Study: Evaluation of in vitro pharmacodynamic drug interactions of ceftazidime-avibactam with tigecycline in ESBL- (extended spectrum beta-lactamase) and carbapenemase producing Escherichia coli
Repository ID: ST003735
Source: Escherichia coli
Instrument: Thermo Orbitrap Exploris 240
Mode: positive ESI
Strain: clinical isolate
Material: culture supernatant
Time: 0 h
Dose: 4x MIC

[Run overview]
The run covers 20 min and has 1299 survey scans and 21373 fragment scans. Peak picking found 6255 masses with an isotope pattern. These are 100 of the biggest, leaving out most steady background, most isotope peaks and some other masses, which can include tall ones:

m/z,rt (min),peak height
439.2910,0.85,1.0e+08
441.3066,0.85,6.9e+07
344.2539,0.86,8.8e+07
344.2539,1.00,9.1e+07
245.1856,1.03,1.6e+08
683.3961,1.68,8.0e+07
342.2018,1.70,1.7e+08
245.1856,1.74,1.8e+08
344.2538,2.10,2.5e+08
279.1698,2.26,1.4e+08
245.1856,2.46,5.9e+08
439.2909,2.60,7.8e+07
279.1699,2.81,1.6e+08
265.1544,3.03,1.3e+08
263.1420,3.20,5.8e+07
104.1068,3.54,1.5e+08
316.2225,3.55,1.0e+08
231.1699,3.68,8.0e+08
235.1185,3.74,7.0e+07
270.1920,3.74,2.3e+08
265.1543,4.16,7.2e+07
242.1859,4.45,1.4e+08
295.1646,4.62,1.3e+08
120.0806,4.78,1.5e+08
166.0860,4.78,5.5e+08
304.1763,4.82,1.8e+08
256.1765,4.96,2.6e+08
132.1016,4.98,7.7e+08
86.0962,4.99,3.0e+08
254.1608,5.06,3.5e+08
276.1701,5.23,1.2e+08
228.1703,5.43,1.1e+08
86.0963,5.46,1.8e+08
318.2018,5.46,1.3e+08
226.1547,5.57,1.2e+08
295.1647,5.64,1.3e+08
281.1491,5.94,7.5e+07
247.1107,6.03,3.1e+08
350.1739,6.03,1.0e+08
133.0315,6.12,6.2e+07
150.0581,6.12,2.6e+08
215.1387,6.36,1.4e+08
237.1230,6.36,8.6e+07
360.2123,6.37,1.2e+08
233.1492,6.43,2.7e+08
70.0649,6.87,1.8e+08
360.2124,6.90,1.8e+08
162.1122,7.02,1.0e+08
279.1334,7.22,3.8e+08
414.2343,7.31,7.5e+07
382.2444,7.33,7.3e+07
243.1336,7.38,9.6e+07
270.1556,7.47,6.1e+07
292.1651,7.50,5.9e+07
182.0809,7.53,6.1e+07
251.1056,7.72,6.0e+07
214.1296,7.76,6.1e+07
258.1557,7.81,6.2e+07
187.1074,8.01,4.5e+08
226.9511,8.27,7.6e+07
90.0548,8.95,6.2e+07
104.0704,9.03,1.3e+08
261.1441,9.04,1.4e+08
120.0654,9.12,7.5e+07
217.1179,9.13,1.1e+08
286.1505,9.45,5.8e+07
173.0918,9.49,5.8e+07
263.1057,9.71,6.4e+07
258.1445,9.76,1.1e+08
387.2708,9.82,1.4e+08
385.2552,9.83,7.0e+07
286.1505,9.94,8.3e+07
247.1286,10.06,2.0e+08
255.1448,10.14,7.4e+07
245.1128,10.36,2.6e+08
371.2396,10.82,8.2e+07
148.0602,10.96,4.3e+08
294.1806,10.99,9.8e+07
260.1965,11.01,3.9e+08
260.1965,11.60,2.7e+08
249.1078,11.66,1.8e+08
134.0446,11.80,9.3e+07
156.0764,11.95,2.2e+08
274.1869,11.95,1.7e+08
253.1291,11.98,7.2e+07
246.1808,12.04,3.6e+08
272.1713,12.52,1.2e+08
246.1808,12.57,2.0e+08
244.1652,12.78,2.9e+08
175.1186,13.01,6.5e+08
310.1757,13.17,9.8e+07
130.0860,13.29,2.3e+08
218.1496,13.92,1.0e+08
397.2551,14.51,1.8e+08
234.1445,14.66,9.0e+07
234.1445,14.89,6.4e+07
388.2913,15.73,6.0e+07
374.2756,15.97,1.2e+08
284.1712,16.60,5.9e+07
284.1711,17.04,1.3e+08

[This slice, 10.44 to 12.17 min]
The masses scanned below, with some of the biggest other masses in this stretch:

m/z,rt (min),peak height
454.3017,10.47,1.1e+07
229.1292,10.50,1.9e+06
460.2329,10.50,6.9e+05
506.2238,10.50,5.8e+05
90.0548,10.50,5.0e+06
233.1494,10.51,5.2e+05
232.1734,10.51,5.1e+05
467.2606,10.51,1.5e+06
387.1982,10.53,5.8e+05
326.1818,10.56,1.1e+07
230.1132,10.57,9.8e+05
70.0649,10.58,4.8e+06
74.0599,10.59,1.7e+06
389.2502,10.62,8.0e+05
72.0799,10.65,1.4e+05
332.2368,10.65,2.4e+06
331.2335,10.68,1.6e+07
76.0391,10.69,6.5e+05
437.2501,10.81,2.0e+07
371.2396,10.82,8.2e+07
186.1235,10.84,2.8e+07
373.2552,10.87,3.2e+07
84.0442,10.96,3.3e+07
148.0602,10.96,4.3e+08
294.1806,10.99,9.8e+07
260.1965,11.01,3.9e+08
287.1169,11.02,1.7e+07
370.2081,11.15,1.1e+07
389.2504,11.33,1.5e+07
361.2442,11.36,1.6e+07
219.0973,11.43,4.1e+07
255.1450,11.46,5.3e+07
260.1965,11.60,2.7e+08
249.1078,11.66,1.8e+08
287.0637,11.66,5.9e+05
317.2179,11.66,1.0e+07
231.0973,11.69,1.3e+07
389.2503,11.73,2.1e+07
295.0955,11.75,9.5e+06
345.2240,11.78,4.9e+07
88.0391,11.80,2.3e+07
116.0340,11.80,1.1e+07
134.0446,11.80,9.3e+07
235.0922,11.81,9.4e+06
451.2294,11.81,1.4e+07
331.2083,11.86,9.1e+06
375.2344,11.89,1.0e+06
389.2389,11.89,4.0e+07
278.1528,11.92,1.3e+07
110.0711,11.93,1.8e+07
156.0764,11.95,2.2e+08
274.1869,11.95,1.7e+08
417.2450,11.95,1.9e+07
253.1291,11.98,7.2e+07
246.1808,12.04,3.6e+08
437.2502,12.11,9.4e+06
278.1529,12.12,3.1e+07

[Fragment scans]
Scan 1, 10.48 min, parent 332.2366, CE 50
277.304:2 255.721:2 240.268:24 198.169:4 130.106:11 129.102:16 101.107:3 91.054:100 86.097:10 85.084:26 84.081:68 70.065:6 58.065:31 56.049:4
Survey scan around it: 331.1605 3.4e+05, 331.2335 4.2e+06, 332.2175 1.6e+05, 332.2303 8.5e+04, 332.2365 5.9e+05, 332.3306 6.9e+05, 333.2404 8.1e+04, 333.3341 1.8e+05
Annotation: Tentatively Lys-Ala-Leu, CC(C)CC(NC(=O)C(C)NC(=O)C(N)CCCCN)C(=O)O or a related isomer (C15H30N4O4, [M+H]+). The selected precursor is its M+1 isotope peak. Estimated probability 0.52. The spectrum may be mixed.

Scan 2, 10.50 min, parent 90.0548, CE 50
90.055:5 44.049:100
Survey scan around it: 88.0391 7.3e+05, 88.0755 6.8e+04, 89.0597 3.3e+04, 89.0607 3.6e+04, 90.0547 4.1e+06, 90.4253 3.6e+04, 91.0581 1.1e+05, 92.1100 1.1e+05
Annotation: C3H8NO2+; most likely C3H7NO2 as [M+H]+. No structure assigned. A better scan would help confirm this. Estimated probability 0.71.
Fragment ions:
  44.049 = C2H6N+ loss of CH2O2
  90.055 = C3H8NO2+ (precursor)
Chance of each structure for C3H7NO2 [M+H]+:
  Alanine, CC(N)C(=O)O: 0.29
  something else: 0.71

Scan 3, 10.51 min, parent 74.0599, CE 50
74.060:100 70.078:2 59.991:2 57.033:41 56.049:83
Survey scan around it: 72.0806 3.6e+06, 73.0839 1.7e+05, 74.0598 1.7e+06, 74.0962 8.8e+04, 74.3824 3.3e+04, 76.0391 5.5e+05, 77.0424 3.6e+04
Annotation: Ion formula C3H8NO+; adduct and structure open. Possibly formed in the source. Estimated probability 1.00.
Fragment ions:
  56.049 = C3H6N+ loss of H2O
  57.033 = C3H5O+ loss of NH3
  74.060 = C3H8NO+ (precursor)

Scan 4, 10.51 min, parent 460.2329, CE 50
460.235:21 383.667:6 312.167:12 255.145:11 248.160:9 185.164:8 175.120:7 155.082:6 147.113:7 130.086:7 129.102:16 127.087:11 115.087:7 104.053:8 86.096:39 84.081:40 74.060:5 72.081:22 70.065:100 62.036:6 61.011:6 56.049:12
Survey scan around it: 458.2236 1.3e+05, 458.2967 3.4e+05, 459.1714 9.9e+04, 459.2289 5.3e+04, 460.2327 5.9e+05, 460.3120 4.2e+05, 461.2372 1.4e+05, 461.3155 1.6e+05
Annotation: Best ion formula, uncertain: C18H34N7O5S+. Estimated probability 0.61.
Fragment ions:
  56.049 = C3H6N+
  61.011 = C2H5S+
  70.065 = C4H8N+
  72.081 = C4H10N+
  74.060 = C3H8NO+
  84.081 = C5H10N+
  86.096 = C5H12N+
  104.053 = C4H10NS+
  115.087 = C5H11N2O+
  127.087 = C6H11N2O+
  129.102 = C6H13N2O+
  130.086 = C6H12NO2+
  147.113 = C6H15N2O2+
  155.082 = C7H11N2O2+
  185.164 = C10H21N2O+
  248.160 = C10H22N3O4+
  255.145 = C11H19N4O3+
  312.167 = C15H24N2O5+•
  460.235 = C18H34N7O5S+ (precursor)
Chance of each structure for C18H33N7O5S [M+H]+:
  CSCCC(N)C(=O)NCC(=O)N1CCCC1C(=O)NC(CCCNC(=N)N)C(=O)O (in silico): 0.15
  something else: 0.85

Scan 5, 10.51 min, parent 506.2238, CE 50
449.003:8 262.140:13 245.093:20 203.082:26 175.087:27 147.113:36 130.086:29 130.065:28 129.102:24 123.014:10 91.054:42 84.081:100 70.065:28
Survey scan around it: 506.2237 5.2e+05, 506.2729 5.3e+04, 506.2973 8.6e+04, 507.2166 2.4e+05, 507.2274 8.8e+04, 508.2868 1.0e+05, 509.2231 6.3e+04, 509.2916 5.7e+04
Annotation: Low-mass fragments fit 147.113 C6H15N2O2+, 130.086 C6H12NO2+, 130.065 C9H8N+, 129.102 C6H13N2O+, 91.054 C7H7+, 84.081 C5H10N+, 70.065 C4H8N+. No confident formula. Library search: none.

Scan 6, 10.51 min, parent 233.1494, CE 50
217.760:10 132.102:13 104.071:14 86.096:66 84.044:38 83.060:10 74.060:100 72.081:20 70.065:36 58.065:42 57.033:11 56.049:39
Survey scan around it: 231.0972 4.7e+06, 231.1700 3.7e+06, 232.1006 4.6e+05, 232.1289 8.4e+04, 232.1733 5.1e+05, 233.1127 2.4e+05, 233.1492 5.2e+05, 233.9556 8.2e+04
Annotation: C10H21N2O4+; most likely C10H20N2O4 as [M+H]+. No structure assigned. Estimated probability 0.94.
Fragment ions:
  56.049 = C3H6N+
  57.033 = C3H5O+
  58.065 = C3H8N+
  70.065 = C4H8N+
  72.081 = C4H10N+
  74.060 = C3H8NO+
  83.060 = C4H7N2+
  84.044 = C4H6NO+
  86.096 = C5H12N+
  104.071 = C4H10NO2+
  132.102 = C6H14NO2+

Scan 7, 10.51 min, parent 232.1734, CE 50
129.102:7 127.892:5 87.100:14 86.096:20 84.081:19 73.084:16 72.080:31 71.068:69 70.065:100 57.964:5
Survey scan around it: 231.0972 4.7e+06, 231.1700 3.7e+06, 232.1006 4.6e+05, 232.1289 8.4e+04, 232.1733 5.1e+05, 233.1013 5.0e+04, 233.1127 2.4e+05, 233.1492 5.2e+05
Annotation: C11H23N2O3+; most likely C11H22N2O3 as [M+H]+. No structure assigned. Estimated probability 0.93. Class: Carboxylic acids and derivatives. The selected precursor is its M+1 isotope peak. The spectrum may be mixed.

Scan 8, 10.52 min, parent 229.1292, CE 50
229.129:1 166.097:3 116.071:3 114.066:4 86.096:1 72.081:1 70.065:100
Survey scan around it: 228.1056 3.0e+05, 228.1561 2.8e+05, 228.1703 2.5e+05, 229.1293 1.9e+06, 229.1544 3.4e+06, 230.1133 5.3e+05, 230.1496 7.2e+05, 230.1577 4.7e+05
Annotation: [M+H]+ of C9H16N4O3, probably CC1NC(=NCCCC(N)C(=O)O)N=C1O. Estimated probability 0.87. The spectrum may be mixed.
Fragment ions:
  70.065 = C4H8N+
  229.129 = C9H17N4O3+ (precursor)
Chance of each structure for C9H16N4O3 [M+H]+:
  CC1NC(=NCCCC(N)C(=O)O)N=C1O: 0.87
  something else: 0.13

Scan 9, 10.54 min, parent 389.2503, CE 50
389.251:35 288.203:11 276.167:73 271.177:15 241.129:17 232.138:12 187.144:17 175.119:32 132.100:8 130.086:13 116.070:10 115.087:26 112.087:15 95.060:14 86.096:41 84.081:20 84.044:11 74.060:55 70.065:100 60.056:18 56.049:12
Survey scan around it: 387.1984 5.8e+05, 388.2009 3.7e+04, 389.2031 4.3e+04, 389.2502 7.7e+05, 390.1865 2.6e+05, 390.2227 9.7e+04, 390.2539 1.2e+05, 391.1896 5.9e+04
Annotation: C16H33N6O5+; most likely C16H32N6O5 as [M+H]+. No structure assigned. Estimated probability 0.99.
Fragment ions:
  56.049 = C3H6N+
  70.065 = C4H8N+
  74.060 = C3H8NO+
  84.044 = C4H6NO+
  84.081 = C5H10N+
  86.096 = C5H12N+
  95.060 = C5H7N2+
  112.087 = C5H10N3+
  115.087 = C5H11N2O+
  116.070 = C5H10NO2+
  130.086 = C6H12NO2+
  175.119 = C6H15N4O2+
  187.144 = C9H19N2O2+
  241.129 = C10H17N4O3+
  276.167 = C10H22N5O4+
  288.203 = C12H26N5O3+
  389.251 = C16H33N6O5+ (precursor)

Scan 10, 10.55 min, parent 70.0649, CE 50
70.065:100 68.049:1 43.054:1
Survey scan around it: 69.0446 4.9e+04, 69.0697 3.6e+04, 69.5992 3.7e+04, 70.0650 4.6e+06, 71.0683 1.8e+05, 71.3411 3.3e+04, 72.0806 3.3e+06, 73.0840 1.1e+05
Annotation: Ion formula C4H8N+; adduct and structure open. Possibly formed in the source. Estimated probability 0.99.
Fragment ions:
  43.054 = C3H7+ loss of HCN
  70.065 = C4H8N+ (precursor)

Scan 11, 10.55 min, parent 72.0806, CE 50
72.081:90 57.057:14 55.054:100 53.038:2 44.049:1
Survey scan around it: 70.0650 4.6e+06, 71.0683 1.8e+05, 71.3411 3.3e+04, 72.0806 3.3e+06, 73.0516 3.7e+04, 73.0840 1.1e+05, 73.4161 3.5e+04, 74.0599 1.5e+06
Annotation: Ion formula C4H10N+; adduct and structure open. Possibly formed in the source. Estimated probability 1.00.
Fragment ions:
  55.054 = C4H7+ loss of NH3
  72.081 = C4H10N+ (precursor)

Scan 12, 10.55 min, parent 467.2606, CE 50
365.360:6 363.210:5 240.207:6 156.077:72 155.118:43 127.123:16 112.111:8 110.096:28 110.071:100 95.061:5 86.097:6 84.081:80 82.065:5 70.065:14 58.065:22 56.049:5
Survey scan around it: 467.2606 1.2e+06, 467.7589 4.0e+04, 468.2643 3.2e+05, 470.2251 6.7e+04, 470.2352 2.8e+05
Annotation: Formula candidates: C21H35N6O6+, score 0.79. Top candidate: [M+H]+ of C21H34N6O6. If C21H35N6O6+: peaks explained: 240.207 C13H26N3O+, 156.077 C6H10N3O2+, 155.118 C8H15N2O+, 127.123 C7H15N2+, 112.111 C7H14N+, 110.096 C7H12N+, 110.071 C5H8N3+, 95.061 C5H7N2+, 86.097 C5H12N+, 84.081 C5H10N+, 82.065 C5H8N+, 70.065 C4H8N+, 58.065 C3H8N+, 56.049 C3H6N+. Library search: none.

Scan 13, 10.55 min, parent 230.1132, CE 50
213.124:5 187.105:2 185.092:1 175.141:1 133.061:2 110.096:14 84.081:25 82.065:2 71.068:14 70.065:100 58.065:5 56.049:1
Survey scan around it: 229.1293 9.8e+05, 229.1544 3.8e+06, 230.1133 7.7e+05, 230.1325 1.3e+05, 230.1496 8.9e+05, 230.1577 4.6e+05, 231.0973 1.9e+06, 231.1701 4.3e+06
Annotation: Tentatively prolylasparagine, NC(=O)CC(NC(=O)C1CCCN1)C(=O)O or a related isomer (C9H15N3O4, [M+H]+). Estimated probability 0.52. The spectrum may be mixed.
Fragment ions:
  58.065 = C3H8N+
  70.065 = C4H8N+
  84.081 = C5H10N+
  110.096 = C7H12N+

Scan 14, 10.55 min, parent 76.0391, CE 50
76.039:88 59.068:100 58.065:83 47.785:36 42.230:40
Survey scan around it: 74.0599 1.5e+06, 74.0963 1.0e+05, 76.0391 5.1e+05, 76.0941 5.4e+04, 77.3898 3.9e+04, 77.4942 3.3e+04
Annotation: Best ion formula, uncertain: C2H6NO2+. Some main peaks are unassigned, so the spectrum may be mixed.

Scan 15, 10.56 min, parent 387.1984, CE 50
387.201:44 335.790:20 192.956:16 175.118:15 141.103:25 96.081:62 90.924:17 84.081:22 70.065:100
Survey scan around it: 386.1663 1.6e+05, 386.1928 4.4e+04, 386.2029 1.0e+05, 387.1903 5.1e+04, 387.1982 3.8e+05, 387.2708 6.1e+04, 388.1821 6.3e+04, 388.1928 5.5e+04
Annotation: Low-mass fragments fit 96.081 C6H10N+, 84.081 C5H10N+, 70.065 C4H8N+. No confident formula. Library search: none.

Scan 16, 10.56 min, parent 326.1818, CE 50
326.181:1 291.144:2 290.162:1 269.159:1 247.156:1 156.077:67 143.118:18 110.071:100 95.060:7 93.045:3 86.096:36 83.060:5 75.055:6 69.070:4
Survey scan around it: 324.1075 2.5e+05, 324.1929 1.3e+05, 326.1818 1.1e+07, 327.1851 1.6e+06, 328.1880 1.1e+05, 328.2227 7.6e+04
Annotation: Tentatively CCC(C)C(NC(=O)CN)C(=O)NC(Cc1cnc[nH]1)C(=O)O or a related isomer (C14H23N5O4, [M+H]+). Estimated probability 0.52.
Fragment ions:
  69.070 = C5H9+
  75.055 = C2H7N2O+
  83.060 = C4H7N2+
  86.096 = C5H12N+
  95.060 = C5H7N2+
  110.071 = C5H8N3+
  143.118 = C7H15N2O+
  156.077 = C6H10N3O2+
  326.181 = C14H24N5O4+ (precursor)
Chance of each structure for C14H23N5O4 [M+H]+:
  CCC(C)C(NC(=O)CN)C(=O)NC(Cc1cnc[nH]1)C(=O)O: 0.38
  CC(C)CC(NC(=O)CN)C(=O)NC(Cc1cnc[nH]1)C(=O)O: 0.05
  something else: 0.57

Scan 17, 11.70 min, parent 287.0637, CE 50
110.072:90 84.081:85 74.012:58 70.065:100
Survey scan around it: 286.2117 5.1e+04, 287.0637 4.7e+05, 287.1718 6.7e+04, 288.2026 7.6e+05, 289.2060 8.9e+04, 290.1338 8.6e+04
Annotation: C9H16KN2O6+; most likely C9H16N2O6 as [M+K]+. No structure assigned. This ion alone may not settle the call. Estimated probability 0.92.
Fragment ions:
  70.065 = C4H8N+
  84.081 = C5H10N+

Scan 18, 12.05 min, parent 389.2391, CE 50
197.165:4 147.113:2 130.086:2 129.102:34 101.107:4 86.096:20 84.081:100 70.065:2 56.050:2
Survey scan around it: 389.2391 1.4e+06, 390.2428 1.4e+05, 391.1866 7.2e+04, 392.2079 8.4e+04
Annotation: Tentatively Lys-Ile-Glu, CCC(C)C(NC(=O)C(N)CCCCN)C(=O)NC(CCC(=O)O)C(=O)O or a related isomer (C17H32N4O6, [M+H]+). Estimated probability 0.51.
Fragment ions:
  84.081 = C5H10N+
  86.096 = C5H12N+
  101.107 = C5H13N2+
  129.102 = C6H13N2O+
  197.165 = C11H21N2O+
Chance of each structure for C17H32N4O6 [M+H]+:
  Lys-Ile-Glu, CCC(C)C(NC(=O)C(N)CCCCN)C(=O)NC(CCC(=O)O)C(=O)O: 0.30
  Lys-Leu-Glu, CC(C)CC(NC(=O)C(N)CCCCN)C(=O)NC(CCC(=O)O)C(=O)O: 0.11
  something else: 0.59

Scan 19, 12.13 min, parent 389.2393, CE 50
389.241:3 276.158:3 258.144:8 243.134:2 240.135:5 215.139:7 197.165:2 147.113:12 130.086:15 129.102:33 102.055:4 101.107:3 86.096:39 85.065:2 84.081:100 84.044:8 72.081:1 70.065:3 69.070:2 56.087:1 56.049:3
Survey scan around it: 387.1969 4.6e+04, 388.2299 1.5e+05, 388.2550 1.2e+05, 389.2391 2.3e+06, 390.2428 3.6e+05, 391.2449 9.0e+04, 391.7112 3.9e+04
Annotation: Tentatively Lys-Ile-Glu, CCC(C)C(NC(=O)C(N)CCCCN)C(=O)NC(CCC(=O)O)C(=O)O or a related isomer (C17H32N4O6, [M+H]+). Estimated probability 0.51.
Fragment ions:
  84.044 = C4H6NO+
  84.081 = C5H10N+
  86.096 = C5H12N+
  102.055 = C4H8NO2+
  129.102 = C6H13N2O+
  130.086 = C6H12NO2+
  147.113 = C6H15N2O2+
  215.139 = C10H19N2O3+
  240.135 = C11H18N3O3+
  258.144 = C11H20N3O4+
  389.241 = C17H33N4O6+ (precursor)
Chance of each structure for C17H32N4O6 [M+H]+:
  Lys-Ile-Glu, CCC(C)C(NC(=O)C(N)CCCCN)C(=O)NC(CCC(=O)O)C(=O)O: 0.30
  Lys-Leu-Glu, CC(C)CC(NC(=O)C(N)CCCCN)C(=O)NC(CCC(=O)O)C(=O)O: 0.11
  something else: 0.59

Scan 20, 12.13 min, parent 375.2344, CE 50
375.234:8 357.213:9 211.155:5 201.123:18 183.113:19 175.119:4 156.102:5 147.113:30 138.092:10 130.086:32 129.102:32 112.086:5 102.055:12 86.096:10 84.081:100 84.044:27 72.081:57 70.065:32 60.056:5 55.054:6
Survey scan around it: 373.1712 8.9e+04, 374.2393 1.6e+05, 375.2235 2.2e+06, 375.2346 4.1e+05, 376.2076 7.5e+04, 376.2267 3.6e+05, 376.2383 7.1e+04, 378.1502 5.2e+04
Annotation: C15H31N6O5+; most likely C15H30N6O5 as [M+H]+. No structure assigned. A better scan would help confirm this. Estimated probability 0.81. The spectrum may be mixed.
Fragment ions:
  55.054 = C4H7+
  70.065 = C4H8N+
  72.081 = C4H10N+
  84.044 = C4H6NO+
  84.081 = C5H10N+
  86.096 = C5H12N+
  102.055 = C4H8NO2+
  112.086 = C5H10N3+
  129.102 = C6H13N2O+
  130.086 = C6H12NO2+
  138.092 = C8H12NO+
  147.113 = C6H15N2O2+
  156.102 = C8H14NO2+
  183.113 = C9H15N2O2+
  201.123 = C9H17N2O3+
  211.155 = C10H19N4O+
  375.234 = C15H31N6O5+ (precursor)

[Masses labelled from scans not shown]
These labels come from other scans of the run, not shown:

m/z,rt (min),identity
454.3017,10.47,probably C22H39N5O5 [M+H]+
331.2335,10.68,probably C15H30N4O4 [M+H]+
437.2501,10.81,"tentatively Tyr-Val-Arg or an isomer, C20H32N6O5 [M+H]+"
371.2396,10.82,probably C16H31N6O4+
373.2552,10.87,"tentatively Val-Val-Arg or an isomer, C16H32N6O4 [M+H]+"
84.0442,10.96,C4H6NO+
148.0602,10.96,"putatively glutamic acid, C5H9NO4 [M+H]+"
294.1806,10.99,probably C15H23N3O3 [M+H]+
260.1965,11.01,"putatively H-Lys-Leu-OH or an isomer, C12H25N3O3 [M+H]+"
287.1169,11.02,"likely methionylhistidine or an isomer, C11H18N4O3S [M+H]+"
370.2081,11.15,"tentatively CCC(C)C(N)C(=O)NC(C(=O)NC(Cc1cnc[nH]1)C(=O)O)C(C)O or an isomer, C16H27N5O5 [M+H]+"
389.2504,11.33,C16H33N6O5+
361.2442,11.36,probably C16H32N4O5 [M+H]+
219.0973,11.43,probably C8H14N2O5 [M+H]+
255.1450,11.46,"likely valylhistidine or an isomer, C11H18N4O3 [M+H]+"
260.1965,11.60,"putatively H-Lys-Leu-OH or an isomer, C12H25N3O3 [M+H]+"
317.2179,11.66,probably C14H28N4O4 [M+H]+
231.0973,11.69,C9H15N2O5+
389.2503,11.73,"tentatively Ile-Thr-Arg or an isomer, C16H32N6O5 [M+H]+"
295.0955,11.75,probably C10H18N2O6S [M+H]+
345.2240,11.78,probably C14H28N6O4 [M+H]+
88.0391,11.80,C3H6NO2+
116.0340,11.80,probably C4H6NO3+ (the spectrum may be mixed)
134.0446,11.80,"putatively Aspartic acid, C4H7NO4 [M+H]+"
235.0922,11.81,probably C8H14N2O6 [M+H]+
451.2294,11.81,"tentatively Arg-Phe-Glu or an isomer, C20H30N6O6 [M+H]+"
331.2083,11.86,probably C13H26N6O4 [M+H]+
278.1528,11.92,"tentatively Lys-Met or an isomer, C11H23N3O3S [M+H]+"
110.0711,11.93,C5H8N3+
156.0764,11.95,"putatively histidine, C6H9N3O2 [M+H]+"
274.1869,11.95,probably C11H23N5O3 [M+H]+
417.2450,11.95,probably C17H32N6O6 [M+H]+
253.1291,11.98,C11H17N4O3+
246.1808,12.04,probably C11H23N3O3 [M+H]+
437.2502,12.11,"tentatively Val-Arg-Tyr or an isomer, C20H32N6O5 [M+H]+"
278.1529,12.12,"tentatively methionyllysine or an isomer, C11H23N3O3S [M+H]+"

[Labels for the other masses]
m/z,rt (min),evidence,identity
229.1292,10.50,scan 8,"likely CC1NC(=NCCCC(N)C(=O)O)N=C1O, C9H16N4O3 [M+H]+ (the spectrum may be mixed)"
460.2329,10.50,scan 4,tentatively C18H34N7O5S+
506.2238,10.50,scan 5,unknown
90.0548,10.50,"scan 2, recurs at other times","probably C3H7NO2 [M+H]+ (perhaps background, or a peak's tail)"
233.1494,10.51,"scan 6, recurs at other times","probably C10H20N2O4 [M+H]+ (perhaps background, or a peak's tail)"
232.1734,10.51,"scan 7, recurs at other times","perhaps an isotope peak of C11H23N2O3+ (perhaps background, or a peak's tail)"
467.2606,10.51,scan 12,unknown
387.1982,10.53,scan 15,unknown
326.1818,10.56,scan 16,"tentatively CCC(C)C(NC(=O)CN)C(=O)NC(Cc1cnc[nH]1)C(=O)O or an isomer, C14H23N5O4 [M+H]+"
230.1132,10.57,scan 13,"tentatively prolylasparagine or an isomer, C9H15N3O4 [M+H]+ (the spectrum may be mixed)"
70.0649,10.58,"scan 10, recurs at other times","C4H8N+ (perhaps background, or a peak's tail)"
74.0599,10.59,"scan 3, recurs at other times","C3H8NO+ (perhaps background, or a peak's tail)"
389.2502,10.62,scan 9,probably C16H32N6O5 [M+H]+
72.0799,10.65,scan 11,C4H10N+
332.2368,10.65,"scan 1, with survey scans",probably an isotope peak of 331.2335
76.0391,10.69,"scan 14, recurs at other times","tentatively C2H6NO2+ (the spectrum may be mixed) (perhaps background, or a peak's tail)"
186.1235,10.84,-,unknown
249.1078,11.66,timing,probably [M+H]+ of the molecule that gives 287.0637 (C9H16N2O6)
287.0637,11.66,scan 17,probably C9H16N2O6 [M+K]+
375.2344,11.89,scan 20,probably C15H30N6O5 [M+H]+ (the spectrum may be mixed)
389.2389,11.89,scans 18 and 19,"tentatively Lys-Ile-Glu or an isomer, C17H32N4O6 [M+H]+"

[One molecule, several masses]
- At 11.66 min, 2 masses probably come from one molecule, C9H16N2O6: 287.0637 [M+K]+ and 249.1078 [M+H]+.